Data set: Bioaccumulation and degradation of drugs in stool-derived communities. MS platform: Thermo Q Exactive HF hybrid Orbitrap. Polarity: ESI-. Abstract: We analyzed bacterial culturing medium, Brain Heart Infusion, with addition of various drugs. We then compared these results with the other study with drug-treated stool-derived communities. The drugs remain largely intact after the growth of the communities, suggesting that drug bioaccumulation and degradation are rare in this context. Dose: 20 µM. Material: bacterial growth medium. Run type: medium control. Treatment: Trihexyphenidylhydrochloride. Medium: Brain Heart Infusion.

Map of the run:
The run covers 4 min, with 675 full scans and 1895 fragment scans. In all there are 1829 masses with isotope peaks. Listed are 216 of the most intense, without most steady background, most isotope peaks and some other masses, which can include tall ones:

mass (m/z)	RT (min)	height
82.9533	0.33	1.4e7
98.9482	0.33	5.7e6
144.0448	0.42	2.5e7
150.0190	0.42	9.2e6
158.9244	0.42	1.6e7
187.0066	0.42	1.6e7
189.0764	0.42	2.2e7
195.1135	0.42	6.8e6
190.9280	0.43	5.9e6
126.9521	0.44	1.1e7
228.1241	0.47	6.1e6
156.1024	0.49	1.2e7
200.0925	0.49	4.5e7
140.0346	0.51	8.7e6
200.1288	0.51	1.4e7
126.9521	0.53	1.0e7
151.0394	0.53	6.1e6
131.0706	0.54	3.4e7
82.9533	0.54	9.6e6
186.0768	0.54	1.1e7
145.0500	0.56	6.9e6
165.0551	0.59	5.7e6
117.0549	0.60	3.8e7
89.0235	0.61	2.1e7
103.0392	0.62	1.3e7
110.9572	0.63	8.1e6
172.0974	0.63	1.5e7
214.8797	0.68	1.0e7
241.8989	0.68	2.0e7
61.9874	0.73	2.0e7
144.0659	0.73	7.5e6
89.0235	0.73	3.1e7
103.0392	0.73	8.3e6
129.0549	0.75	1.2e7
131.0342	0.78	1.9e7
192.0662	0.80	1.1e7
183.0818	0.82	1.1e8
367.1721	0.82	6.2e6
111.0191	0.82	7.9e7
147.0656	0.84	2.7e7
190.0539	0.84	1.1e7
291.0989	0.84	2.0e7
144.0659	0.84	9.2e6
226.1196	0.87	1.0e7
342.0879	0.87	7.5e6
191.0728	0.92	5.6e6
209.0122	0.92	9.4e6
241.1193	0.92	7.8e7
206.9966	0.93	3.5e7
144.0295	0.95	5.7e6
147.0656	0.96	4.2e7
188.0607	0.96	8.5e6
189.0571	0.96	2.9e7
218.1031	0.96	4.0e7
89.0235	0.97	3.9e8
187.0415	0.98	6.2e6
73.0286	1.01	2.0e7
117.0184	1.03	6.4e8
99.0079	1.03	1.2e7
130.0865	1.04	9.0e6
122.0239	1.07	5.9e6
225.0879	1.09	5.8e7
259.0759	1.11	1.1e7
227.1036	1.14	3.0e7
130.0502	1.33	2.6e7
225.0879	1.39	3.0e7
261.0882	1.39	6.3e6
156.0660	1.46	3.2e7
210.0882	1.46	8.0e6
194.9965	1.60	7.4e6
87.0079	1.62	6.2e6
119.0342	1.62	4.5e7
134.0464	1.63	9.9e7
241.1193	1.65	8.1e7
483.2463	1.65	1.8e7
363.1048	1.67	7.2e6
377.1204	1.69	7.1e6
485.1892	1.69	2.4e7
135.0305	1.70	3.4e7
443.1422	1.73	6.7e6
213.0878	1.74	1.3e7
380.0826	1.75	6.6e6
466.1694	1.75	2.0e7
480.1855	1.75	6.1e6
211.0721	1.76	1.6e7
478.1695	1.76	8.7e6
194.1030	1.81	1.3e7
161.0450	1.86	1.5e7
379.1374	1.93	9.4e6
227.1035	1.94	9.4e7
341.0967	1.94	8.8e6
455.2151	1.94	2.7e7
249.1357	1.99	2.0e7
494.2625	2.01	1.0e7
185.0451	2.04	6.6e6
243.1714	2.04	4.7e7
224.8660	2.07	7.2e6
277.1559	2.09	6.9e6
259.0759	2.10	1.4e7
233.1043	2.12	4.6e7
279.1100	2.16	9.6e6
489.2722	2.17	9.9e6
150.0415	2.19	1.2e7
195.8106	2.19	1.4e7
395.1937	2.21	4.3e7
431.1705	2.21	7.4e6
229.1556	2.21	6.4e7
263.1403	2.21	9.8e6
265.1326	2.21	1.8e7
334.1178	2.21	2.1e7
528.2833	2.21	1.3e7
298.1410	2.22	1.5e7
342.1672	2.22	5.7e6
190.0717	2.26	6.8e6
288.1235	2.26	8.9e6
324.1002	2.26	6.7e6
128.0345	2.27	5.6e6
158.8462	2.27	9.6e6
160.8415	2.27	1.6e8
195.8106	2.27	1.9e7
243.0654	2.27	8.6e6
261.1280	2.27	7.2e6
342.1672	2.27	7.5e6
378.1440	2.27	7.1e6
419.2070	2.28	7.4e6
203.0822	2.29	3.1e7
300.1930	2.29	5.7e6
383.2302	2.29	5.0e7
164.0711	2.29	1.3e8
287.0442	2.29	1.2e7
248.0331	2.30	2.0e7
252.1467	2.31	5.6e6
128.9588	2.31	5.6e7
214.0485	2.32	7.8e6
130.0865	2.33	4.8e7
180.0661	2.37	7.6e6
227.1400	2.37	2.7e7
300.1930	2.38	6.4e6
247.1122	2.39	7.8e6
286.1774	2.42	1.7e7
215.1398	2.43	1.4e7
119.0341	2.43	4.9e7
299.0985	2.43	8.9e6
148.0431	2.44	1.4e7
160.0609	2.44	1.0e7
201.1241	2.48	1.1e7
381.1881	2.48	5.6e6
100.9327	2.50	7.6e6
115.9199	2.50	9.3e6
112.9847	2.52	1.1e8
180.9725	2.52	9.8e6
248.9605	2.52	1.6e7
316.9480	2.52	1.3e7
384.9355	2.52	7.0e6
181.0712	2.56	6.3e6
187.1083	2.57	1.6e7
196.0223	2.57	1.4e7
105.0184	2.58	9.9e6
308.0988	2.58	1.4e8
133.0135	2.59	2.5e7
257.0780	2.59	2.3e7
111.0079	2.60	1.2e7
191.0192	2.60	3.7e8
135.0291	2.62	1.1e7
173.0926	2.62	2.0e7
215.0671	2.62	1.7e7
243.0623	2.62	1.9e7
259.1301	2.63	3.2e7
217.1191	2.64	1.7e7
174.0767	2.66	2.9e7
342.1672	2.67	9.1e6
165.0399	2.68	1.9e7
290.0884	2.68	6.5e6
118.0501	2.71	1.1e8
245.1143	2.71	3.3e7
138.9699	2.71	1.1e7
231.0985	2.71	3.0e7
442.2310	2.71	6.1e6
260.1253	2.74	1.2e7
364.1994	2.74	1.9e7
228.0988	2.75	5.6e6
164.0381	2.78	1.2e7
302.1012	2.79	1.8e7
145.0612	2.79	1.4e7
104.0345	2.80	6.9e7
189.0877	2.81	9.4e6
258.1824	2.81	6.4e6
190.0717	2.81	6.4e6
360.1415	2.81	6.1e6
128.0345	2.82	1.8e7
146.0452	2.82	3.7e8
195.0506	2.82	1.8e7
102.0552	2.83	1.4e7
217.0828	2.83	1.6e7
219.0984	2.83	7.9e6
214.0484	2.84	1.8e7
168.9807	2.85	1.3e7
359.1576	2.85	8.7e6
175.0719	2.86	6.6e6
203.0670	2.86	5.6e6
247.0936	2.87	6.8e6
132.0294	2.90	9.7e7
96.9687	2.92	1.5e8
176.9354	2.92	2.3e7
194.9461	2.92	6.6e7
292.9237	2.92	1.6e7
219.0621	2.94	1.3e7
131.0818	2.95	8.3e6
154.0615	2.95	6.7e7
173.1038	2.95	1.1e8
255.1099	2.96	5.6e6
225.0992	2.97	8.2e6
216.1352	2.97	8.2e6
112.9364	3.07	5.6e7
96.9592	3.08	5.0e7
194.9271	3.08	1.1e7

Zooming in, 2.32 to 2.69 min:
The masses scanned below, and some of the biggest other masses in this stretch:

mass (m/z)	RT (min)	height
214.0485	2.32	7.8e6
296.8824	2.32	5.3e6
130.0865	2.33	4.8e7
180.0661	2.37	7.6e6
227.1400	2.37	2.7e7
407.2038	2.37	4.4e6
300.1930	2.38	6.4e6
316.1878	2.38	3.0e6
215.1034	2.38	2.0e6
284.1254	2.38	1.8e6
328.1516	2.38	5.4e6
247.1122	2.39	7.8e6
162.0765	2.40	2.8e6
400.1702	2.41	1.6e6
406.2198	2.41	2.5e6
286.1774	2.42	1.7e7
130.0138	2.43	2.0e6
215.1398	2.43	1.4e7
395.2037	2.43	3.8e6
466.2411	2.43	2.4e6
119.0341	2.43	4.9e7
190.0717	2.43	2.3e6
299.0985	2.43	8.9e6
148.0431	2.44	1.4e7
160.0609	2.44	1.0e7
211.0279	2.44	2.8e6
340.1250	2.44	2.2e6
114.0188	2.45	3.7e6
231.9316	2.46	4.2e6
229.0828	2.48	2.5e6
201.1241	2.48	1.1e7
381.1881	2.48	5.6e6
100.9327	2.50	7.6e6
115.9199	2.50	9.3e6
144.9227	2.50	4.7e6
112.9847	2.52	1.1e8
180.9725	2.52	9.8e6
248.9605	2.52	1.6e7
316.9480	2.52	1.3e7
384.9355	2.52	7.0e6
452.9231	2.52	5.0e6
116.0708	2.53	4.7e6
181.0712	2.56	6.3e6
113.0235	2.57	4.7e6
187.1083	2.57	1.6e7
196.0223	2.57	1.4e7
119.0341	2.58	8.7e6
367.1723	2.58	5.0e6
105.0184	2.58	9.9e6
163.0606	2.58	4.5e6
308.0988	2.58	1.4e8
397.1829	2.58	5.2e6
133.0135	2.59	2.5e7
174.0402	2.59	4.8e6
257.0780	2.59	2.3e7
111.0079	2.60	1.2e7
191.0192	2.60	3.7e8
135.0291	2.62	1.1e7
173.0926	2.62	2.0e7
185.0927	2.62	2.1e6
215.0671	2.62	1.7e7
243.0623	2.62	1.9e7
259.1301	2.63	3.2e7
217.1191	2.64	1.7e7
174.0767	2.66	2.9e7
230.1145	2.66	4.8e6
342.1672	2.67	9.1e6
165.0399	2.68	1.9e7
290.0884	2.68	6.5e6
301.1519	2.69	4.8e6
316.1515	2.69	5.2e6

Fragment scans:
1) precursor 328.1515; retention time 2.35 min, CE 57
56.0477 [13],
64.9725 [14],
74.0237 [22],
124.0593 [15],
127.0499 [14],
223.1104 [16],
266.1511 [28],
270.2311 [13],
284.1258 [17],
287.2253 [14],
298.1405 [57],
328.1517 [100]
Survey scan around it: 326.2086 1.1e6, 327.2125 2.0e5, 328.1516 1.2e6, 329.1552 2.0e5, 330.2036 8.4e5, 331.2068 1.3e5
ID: Ion C14H22N3O6-, likely [M-H]- of C14H23N3O6; structure open. A better scan would help confirm this.
Peaks: m/z 328.1517 precursor; m/z 298.1405 C13H20N3O5-; m/z 284.1258 C12H18N3O5-; m/z 266.1511 C13H20N3O3-; m/z 127.0499 C5H7N2O2-; m/z 124.0593 C3H10NO4-; m/z 74.0237 C2H4NO2-

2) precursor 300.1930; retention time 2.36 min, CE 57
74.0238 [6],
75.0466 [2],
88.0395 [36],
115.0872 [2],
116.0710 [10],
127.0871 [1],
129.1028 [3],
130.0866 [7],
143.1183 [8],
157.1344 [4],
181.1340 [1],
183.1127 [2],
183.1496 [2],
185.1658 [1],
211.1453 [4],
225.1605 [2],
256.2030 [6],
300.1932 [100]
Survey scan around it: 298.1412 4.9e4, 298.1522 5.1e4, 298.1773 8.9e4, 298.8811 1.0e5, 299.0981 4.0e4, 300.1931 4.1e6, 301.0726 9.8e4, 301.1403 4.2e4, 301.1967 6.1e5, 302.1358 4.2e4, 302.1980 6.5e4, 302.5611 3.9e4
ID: Ion C14H26N3O4-, likely [M-H]- of C14H27N3O4; structure open.
Peaks: m/z 300.1932 precursor; m/z 256.2030 C13H26N3O2-; m/z 225.1605 C12H21N2O2-; m/z 211.1453 C11H19N2O2-; m/z 183.1496 C10H19N2O-; m/z 183.1127 C9H15N2O2-; m/z 157.1344 C8H17N2O-; m/z 143.1183 C7H15N2O-; m/z 130.0866 C6H12NO2-; m/z 129.1028 C6H13N2O-; m/z 116.0710 C5H10NO2-; m/z 115.0872 C5H11N2O-; m/z 88.0395 C3H6NO2-; m/z 74.0238 C2H4NO2-
Chance of each structure for C14H27N3O4 [M-H]-: Leu-Val-Ala, CC(C)CC(N)C(=O)NC(C(=O)NC(C)C(=O)O)C(C)C (0.09); Ile-Val-Ala, CCC(C)C(N)C(=O)NC(C(=O)NC(C)C(=O)O)C(C)C (0.03); something else (0.88)

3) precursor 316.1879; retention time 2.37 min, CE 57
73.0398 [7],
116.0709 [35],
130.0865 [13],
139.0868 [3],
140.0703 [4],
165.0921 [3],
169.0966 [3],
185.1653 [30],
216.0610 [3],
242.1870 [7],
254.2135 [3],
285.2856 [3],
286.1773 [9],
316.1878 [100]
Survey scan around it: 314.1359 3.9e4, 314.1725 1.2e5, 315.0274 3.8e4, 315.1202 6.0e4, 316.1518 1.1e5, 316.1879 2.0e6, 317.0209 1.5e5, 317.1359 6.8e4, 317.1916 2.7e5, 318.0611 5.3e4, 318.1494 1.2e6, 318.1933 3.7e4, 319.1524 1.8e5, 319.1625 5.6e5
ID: Ion C14H26N3O5-, likely [M-H]- of C14H27N3O5; structure open. Likely class: Carboxylic acids and derivatives.
Peaks: m/z 316.1878 precursor; m/z 286.1773 C13H24N3O4-; m/z 242.1870 C12H24N3O2-; m/z 216.0610 C7H10N3O5-; m/z 185.1653 C10H21N2O-; m/z 169.0966 C8H13N2O2-; m/z 165.0921 C10H13O2-; m/z 140.0703 C7H10NO2-; m/z 139.0868 C7H11N2O-; m/z 130.0865 C6H12NO2-; m/z 116.0709 C5H10NO2-; m/z 73.0398 C2H5N2O-
Chance of each structure for C14H27N3O5 [M-H]-: Ser-Ile-Val, CCC(C)C(NC(=O)C(N)CO)C(=O)NC(C(=O)O)C(C)C (0.17); Ser-Leu-Val, CC(C)CC(NC(=O)C(N)CO)C(=O)NC(C(=O)O)C(C)C (0.16); something else (0.67)

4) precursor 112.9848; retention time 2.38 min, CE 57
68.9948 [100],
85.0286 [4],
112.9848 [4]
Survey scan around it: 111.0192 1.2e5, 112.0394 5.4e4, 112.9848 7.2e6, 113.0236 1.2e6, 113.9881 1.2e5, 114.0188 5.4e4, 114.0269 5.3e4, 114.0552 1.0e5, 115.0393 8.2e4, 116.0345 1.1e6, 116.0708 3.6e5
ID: [M-H]- of C2HF3O2, probably Trifluoroacetic acid, O=C(O)C(F)(F)F.
Peaks: m/z 112.9848 precursor; m/z 68.9948 CF3-
Chance of each structure for C2HF3O2 [M-H]-: Trifluoroacetic acid, O=C(O)C(F)(F)F (0.82); something else (0.18)

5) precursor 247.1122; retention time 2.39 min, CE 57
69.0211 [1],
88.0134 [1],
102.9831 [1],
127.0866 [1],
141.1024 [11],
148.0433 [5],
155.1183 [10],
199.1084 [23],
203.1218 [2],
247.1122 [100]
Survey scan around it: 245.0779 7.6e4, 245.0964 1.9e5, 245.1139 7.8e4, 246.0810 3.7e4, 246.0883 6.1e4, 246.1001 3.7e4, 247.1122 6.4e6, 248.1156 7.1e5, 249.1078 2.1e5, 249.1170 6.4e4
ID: [M-H]- of C10H20N2O3S; probably CSCCC(NC(=O)C(N)C(C)C)C(=O)O or a near isomer.
Peaks: m/z 247.1122 precursor; m/z 203.1218 C9H19N2OS-; m/z 199.1084 C9H15N2O3-; m/z 155.1183 C8H15N2O-; m/z 148.0433 C5H10NO2S-; m/z 141.1024 C7H13N2O-

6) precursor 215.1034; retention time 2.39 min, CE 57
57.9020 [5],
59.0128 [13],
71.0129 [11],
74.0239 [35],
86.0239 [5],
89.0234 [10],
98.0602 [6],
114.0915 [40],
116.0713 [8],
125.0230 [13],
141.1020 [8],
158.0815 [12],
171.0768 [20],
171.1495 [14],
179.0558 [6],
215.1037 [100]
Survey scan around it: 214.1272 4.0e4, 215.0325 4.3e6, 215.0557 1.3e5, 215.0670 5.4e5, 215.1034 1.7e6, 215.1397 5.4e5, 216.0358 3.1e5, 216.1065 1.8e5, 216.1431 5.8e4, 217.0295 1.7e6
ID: Ion C9H15N2O4-, likely [M-H]- of C9H16N2O4; structure open. The spectrum may be mixed.
Peaks: m/z 215.1037 precursor; m/z 171.0768 C7H11N2O3-; m/z 158.0815 C7H12NO3-; m/z 141.1020 C7H13N2O-; m/z 125.0230 C6H5O3-; m/z 116.0713 C5H10NO2-; m/z 114.0915 C6H12NO-; m/z 98.0602 C5H8NO-; m/z 89.0234 C3H5O3-; m/z 86.0239 C3H4NO2-; m/z 74.0239 C2H4NO2-; m/z 71.0129 C3H3O2-; m/z 59.0128 C2H3O2-

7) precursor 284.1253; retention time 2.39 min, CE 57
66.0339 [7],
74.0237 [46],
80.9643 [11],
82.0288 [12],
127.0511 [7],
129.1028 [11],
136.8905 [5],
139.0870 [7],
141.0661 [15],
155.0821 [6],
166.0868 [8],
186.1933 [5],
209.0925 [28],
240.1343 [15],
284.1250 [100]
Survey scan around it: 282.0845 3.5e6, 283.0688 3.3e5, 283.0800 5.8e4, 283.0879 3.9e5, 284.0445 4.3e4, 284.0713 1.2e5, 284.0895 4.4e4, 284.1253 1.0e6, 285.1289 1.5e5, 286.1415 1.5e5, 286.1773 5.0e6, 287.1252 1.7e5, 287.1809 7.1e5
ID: Elutes with scan 1, which has this ion among its fragments, so it may be a piece broken off in the ion source. From this scan alone: Ion C12H18N3O5-, likely [M-H]- of C12H19N3O5; structure open.
Peaks: m/z 284.1250 precursor; m/z 240.1343 C11H18N3O3-; m/z 209.0925 C10H13N2O3-; m/z 166.0868 C9H12NO2-; m/z 155.0821 C7H11N2O2-; m/z 141.0661 C6H9N2O2-; m/z 139.0870 C7H11N2O-; m/z 129.1028 C6H13N2O-; m/z 127.0511 C5H7N2O2-; m/z 82.0288 C4H4NO-; m/z 74.0237 C2H4NO2-; m/z 66.0339 C4H4N-
Chance of each structure for C12H19N3O5 [M-H]-: CC(C)C(NC(=O)C1CCC(=O)N1)C(=O)NCC(=O)O (in silico) (0.20); something else (0.80)

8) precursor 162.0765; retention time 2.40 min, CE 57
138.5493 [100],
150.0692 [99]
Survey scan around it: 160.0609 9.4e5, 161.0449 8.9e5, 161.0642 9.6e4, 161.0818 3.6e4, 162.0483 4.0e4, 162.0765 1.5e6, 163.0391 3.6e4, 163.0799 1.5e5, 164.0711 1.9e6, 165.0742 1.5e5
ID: Ion formula probably C6H12NO4-. This ion alone may not settle the call. Much of the strong signal is not assigned to this ion.

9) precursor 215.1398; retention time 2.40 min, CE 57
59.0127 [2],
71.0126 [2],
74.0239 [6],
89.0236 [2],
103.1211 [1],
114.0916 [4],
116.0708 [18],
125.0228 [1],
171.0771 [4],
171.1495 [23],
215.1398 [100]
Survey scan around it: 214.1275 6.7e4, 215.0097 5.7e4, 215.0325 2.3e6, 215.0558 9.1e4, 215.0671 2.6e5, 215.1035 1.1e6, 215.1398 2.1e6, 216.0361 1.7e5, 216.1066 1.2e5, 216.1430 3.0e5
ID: [M-H]- of C10H20N2O3; a weak lead is Valylvaline, CC(C)C(N)C(=O)NC(C(=O)O)C(C)C or something close to it. Likely class: Carboxylic acids and derivatives. The spectrum may be mixed.
Peaks: m/z 215.1398 precursor; m/z 171.1495 C9H19N2O-; m/z 171.0771 C7H11N2O3-; m/z 116.0708 C5H10NO2-; m/z 114.0916 C6H12NO-; m/z 89.0236 C3H5O3-; m/z 74.0239 C2H4NO2-; m/z 71.0126 C3H3O2-; m/z 59.0127 C2H3O2-

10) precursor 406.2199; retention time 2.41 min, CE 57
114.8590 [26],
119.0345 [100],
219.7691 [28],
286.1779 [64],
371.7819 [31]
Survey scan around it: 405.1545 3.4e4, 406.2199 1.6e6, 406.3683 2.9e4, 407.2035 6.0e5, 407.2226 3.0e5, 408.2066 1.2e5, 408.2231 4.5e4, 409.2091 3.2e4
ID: Ion formula probably C15H37NO9P-. A better scan would help confirm this.
Peaks: m/z 286.1779 C11H29NO5P-; m/z 119.0345 C4H7O4-

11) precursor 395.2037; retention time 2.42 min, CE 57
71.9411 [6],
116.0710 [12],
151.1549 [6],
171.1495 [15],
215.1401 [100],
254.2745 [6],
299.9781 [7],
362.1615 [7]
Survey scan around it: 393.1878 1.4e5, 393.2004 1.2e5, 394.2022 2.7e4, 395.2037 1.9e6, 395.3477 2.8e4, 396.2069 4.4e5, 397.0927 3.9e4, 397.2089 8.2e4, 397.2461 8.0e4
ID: Neutral losses: C6H12O6 to 215.1401. No confident formula. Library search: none.

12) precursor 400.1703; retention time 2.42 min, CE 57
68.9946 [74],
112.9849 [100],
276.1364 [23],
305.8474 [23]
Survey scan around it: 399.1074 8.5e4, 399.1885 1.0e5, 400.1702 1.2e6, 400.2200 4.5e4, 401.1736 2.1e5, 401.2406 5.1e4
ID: Ion C15H25F3N3O6-, likely [M+CF3COO]- of C13H25N3O4; structure open. Likely class: Polypeptides. This ion alone may not settle the call.
Peaks: m/z 112.9849 C2F3O2-; m/z 68.9946 CF3-

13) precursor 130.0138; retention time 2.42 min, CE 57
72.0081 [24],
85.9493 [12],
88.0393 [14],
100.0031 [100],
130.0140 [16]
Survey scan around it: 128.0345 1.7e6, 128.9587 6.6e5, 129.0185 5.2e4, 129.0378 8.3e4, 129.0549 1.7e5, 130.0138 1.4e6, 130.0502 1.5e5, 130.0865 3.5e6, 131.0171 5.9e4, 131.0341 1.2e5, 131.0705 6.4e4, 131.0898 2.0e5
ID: Ion C4H4NO4-, likely [M-H]- of C4H5NO4; structure open. The spectrum may be mixed.
Peaks: m/z 130.0140 precursor; m/z 100.0031 C3H2NO3-; m/z 72.0081 C2H2NO2-

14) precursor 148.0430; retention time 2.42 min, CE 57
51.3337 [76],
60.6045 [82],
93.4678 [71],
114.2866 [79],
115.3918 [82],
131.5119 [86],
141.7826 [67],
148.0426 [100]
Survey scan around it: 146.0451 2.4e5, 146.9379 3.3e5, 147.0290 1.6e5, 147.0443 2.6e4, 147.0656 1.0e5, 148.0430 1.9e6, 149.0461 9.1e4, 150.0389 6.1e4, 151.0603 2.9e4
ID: Ion formula probably C5H10NO2S-. A better scan would help confirm this. Much of the strong signal is not assigned to this ion.

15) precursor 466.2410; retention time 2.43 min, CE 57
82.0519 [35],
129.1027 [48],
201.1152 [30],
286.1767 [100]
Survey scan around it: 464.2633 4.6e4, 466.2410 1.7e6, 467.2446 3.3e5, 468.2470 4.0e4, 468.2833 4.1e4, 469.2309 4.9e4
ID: Ion formula probably C17H41NO11P-. This ion alone may not settle the call.
Peaks: m/z 286.1767 C11H29NO5P-

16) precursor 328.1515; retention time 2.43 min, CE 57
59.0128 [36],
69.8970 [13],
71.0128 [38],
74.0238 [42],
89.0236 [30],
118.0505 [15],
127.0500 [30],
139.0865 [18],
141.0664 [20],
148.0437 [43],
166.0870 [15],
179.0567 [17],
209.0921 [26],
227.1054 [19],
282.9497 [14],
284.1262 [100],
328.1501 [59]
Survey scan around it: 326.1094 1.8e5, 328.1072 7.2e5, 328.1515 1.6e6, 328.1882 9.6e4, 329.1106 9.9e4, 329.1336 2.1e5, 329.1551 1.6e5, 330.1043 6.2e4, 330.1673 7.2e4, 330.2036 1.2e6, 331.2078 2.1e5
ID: Likely metal adduct ion.

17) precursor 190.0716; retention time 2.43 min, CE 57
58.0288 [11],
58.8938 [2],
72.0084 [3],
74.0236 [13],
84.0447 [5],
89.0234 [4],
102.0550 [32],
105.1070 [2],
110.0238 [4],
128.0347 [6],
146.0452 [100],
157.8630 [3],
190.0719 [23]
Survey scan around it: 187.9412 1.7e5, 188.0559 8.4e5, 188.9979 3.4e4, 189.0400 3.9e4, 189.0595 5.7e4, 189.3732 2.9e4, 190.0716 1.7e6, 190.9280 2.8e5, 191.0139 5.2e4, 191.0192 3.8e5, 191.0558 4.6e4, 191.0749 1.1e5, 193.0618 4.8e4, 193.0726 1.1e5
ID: [M-H]- of C7H13NO5; best candidate, uncertain: N-lactoylthreonine, CC(O)C(=O)NC(C(=O)O)C(C)O. Likely class: Carboxylic acids and derivatives.
Peaks: m/z 190.0719 precursor; m/z 146.0452 C5H8NO4-; m/z 128.0347 C5H6NO3-; m/z 110.0238 C5H4NO2-; m/z 102.0550 C4H8NO2-; m/z 84.0447 C4H6NO-; m/z 74.0236 C2H4NO2-; m/z 58.0288 C2H4NO-
Chance of each structure for C7H13NO5 [M-H]-: N-lactoylthreonine, CC(O)C(=O)NC(C(=O)O)C(C)O (0.67); something else (0.33)

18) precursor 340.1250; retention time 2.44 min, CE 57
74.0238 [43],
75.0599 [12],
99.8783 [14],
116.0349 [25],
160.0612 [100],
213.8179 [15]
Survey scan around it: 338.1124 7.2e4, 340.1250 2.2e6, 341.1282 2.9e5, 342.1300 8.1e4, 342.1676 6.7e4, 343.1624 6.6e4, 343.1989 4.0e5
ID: Neutral losses: C6H12O6 to 160.0612. No confident formula. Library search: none.

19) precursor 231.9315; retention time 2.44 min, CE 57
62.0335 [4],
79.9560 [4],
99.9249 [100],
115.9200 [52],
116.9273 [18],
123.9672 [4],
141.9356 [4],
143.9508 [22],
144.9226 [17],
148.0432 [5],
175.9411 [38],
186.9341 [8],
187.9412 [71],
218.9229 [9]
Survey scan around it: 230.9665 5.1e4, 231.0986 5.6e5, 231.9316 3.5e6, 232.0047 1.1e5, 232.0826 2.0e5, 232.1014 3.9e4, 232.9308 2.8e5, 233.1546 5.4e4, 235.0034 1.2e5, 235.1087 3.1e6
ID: Likely inorganic or metal-containing ion.

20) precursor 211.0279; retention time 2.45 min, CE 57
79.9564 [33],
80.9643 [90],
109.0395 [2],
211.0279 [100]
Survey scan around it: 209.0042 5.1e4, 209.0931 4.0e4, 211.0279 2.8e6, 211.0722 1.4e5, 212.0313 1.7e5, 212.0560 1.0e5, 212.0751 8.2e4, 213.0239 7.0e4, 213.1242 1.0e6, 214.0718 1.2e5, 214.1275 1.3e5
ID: Ion C6H11O6S-, likely [M-H]- of C6H12O6S; structure open.
Peaks: m/z 211.0279 precursor; m/z 80.9643 HO3S-

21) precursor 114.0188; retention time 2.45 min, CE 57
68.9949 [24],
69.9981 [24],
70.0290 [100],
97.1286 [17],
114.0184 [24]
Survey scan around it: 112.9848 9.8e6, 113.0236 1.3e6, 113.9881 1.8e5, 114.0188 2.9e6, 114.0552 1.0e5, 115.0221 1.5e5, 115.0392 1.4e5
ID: Ion C4H4NO3-, likely [M-H]- of C4H5NO3; structure open.
Peaks: m/z 114.0184 precursor; m/z 70.0290 C3H4NO-
Chance of each structure for C4H5NO3 [M-H]-: Maleamic acid, NC(=O)C=CC(=O)O (0.37); 4-hydroxyiminobut-2-enoic acid, O=C(O)C=CC=NO (0.05); 4-oxoazetidine-2-carboxylic acid, O=C1CC(C(=O)O)N1 (0.05); something else (0.53)

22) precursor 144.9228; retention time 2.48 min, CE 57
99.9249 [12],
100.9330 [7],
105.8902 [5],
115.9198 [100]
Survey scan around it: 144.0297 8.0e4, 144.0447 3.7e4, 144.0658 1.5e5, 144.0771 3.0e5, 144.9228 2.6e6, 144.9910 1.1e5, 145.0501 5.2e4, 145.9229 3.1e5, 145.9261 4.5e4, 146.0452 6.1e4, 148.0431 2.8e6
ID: Reads as iron adduct ion (FeC2HO4-).

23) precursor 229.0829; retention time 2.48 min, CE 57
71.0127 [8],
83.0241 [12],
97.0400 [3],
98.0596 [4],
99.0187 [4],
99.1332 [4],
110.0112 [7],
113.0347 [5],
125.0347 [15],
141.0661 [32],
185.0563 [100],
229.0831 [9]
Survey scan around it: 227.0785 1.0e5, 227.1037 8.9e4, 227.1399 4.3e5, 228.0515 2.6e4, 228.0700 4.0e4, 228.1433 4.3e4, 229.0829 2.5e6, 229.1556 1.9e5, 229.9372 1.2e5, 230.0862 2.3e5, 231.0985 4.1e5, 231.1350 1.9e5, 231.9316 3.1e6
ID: Ion C9H13N2O5-, likely [M-H]- of C9H14N2O5; structure open.
Peaks: m/z 229.0831 precursor; m/z 185.0563 C7H9N2O4-; m/z 141.0661 C6H9N2O2-; m/z 125.0347 C5H5N2O2-; m/z 113.0347 C4H5N2O2-; m/z 99.0187 C3H3N2O2-; m/z 98.0596 C5H8NO-; m/z 83.0241 C3H3N2O-; m/z 71.0127 C3H3O2-
Chance of each structure for C9H14N2O5 [M-H]-: CC(O)C1NC(=O)C(CCC(=O)O)NC1=O (in silico) (0.22); something else (0.78)

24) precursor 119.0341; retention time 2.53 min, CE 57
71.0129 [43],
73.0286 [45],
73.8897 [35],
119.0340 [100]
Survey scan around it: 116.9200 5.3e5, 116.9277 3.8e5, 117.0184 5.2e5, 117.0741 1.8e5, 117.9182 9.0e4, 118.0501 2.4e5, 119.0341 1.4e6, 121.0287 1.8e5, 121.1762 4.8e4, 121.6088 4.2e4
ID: Ion formula probably C4H7O4-.
Peaks: m/z 119.0340 precursor; m/z 73.0286 C3H5O2-; m/z 71.0129 C3H3O2-

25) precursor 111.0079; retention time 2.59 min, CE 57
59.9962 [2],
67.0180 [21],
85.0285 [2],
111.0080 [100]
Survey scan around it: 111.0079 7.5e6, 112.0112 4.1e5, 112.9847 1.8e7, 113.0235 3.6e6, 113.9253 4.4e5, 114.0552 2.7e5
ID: Ion C5H3O3-, likely [M-H]- of C5H4O3; structure open.
Peaks: m/z 111.0080 precursor; m/z 67.0180 C4H3O-
Chance of each structure for C5H4O3 [M-H]-: 3-Furoic acid, O=C(O)c1ccoc1 (0.18); 5-oxo-2H-furan-3-carbaldehyde, O=CC1=CC(=O)OC1 (0.06); 4-hydroxy-5-methylidenefuran-2-one, C=C1OC(=O)C=C1O (0.06); something else (0.70)

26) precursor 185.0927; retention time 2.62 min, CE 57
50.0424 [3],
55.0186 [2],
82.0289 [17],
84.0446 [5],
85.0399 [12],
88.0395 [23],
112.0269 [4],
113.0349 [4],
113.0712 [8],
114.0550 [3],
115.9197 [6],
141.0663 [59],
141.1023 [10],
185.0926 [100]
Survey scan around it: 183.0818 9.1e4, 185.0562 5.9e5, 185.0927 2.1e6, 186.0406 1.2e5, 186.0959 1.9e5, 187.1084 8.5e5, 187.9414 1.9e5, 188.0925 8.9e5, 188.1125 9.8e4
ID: Ion C8H13N2O3-, likely [M-H]- of C8H14N2O3; structure open. Likely class: Carboxylic acids and derivatives.
Peaks: m/z 185.0926 precursor; m/z 141.1023 C7H13N2O-; m/z 141.0663 C6H9N2O2-; m/z 114.0550 C5H8NO2-; m/z 113.0712 C5H9N2O-; m/z 113.0349 C4H5N2O2-; m/z 88.0395 C3H6NO2-; m/z 85.0399 C3H5N2O-; m/z 84.0446 C4H6NO-; m/z 82.0289 C4H4NO-; m/z 55.0186 C3H3O-
Chance of each structure for C8H14N2O3 [M-H]-: H-pro-ala-oh, CC(NC(=O)C1CCCN1)C(=O)O (0.40); something else (0.60)

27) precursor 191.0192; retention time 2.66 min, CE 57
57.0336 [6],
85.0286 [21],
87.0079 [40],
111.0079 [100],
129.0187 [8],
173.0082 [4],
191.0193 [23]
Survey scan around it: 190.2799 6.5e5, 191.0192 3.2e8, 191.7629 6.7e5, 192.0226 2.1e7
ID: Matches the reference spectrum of Citric acid. Formula C6H8O7, ion [M-H]-, structure O=C(O)CC(O)(CC(=O)O)C(=O)O. (Carboxylic acids and derivatives).
Peaks: m/z 191.0193 precursor; m/z 173.0082 C6H5O6-; m/z 129.0187 C5H5O4-; m/z 111.0079 C5H3O3-; m/z 87.0079 C3H3O3-; m/z 85.0286 C4H5O2-; m/z 57.0336 C3H5O-

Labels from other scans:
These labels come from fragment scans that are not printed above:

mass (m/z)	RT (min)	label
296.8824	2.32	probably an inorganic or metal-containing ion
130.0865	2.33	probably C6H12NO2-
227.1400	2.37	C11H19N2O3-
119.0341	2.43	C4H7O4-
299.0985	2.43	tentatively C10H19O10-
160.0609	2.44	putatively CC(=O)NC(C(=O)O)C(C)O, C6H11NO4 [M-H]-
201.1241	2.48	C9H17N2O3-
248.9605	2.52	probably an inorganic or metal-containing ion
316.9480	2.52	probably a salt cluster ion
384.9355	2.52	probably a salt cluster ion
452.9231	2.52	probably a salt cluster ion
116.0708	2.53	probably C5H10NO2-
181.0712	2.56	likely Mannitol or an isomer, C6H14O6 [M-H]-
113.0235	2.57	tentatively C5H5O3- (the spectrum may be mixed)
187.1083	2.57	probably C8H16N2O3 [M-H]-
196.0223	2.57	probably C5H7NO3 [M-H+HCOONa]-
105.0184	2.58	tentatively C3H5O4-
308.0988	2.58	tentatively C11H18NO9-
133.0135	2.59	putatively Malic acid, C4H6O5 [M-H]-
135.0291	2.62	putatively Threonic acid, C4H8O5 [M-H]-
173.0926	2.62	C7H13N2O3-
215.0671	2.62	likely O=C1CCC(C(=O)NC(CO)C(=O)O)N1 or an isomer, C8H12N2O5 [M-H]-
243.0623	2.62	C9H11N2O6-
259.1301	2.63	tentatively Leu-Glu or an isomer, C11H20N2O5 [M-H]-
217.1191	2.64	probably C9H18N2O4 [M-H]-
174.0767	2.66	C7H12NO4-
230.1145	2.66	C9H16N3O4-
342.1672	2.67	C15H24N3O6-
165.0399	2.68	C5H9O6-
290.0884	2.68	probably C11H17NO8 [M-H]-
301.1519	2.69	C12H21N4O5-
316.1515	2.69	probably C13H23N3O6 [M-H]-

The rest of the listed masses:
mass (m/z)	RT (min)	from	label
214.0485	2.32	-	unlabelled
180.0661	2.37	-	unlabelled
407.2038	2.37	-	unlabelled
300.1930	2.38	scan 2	probably C14H27N3O4 [M-H]-
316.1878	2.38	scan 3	probably C14H27N3O5 [M-H]-
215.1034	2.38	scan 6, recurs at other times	probably C9H16N2O4 [M-H]- (the spectrum may be mixed) (perhaps background, or a peak's tail)
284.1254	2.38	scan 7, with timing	C12H18N3O5-, probably an in-source fragment of the molecule that gives 328.1516 (C14H23N3O6)
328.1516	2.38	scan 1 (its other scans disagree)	probably C14H23N3O6 [M-H]-
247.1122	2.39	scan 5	likely CSCCC(NC(=O)C(N)C(C)C)C(=O)O or an isomer, C10H20N2O3S [M-H]-
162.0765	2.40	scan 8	tentatively C6H12NO4- (the spectrum may be mixed)
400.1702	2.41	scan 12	probably C13H25N3O4 [M+CF3COO]-
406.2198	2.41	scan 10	tentatively C15H37NO9P-
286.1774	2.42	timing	probably [M-H]- of the molecule that gives 400.1702 (C13H25N3O4)
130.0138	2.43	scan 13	probably C4H5NO4 [M-H]- (the spectrum may be mixed)
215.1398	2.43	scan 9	tentatively Valylvaline or an isomer, C10H20N2O3 [M-H]- (the spectrum may be mixed)
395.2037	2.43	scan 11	unlabelled
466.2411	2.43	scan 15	tentatively C17H41NO11P-
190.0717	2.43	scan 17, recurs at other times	tentatively N-lactoylthreonine, C7H13NO5 [M-H]- (perhaps background, or a peak's tail)
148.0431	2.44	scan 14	tentatively C5H10NO2S- (the spectrum may be mixed)
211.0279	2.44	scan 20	probably C6H12O6S [M-H]-
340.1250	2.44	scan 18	unlabelled
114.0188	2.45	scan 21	probably C4H5NO3 [M-H]-
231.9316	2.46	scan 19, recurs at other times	probably an inorganic or metal-containing ion (perhaps background, or a peak's tail)
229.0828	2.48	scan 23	probably C9H14N2O5 [M-H]-
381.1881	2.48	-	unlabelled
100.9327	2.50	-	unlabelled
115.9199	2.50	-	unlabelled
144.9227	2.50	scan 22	probably an iron adduct ion
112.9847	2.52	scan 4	likely Trifluoroacetic acid, C2HF3O2 [M-H]-, usually a lab contaminant
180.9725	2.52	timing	probably [M-H+HCOONa]- of the molecule that gives 112.9847 (likely Trifluoroacetic acid), usually a lab contaminant
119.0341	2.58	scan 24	tentatively C4H7O4-
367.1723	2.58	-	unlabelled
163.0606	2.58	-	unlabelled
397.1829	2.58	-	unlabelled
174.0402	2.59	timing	probably [M+HCOO]- of the molecule that gives 196.0223 (C5H7NO3)
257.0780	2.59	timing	probably [2M-H]- of the molecule that gives 196.0223 (C5H7NO3)
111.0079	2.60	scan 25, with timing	C5H3O3-, probably an in-source fragment of the molecule that gives 191.0192 (putatively Citric acid)
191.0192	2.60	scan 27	putatively Citric acid, C6H8O7 [M-H]-
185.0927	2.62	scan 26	probably C8H14N2O3 [M-H]-

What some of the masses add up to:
- At 2.38 min, 2 masses probably come from one molecule, C14H23N3O6: 328.1516 [M-H]- and 284.1254 fragment.
- At 2.41 min, 2 masses probably come from one molecule, C13H25N3O4: 400.1702 [M+CF3COO]- and 286.1774 [M-H]-.
- At 2.52 min, 2 masses probably come from one molecule, likely Trifluoroacetic acid (C2HF3O2), usually a lab contaminant: 112.9847 [M-H]- and 180.9725 [M-H+HCOONa]-.
- At 2.57 min, 3 masses probably come from one molecule, C5H7NO3: 196.0223 [M-H+HCOONa]-, 174.0402 [M+HCOO]- and 257.0780 [2M-H]-.
- At 2.60 min, 2 masses probably come from one molecule, putatively Citric acid (C6H8O7): 191.0192 [M-H]- and 111.0079 fragment.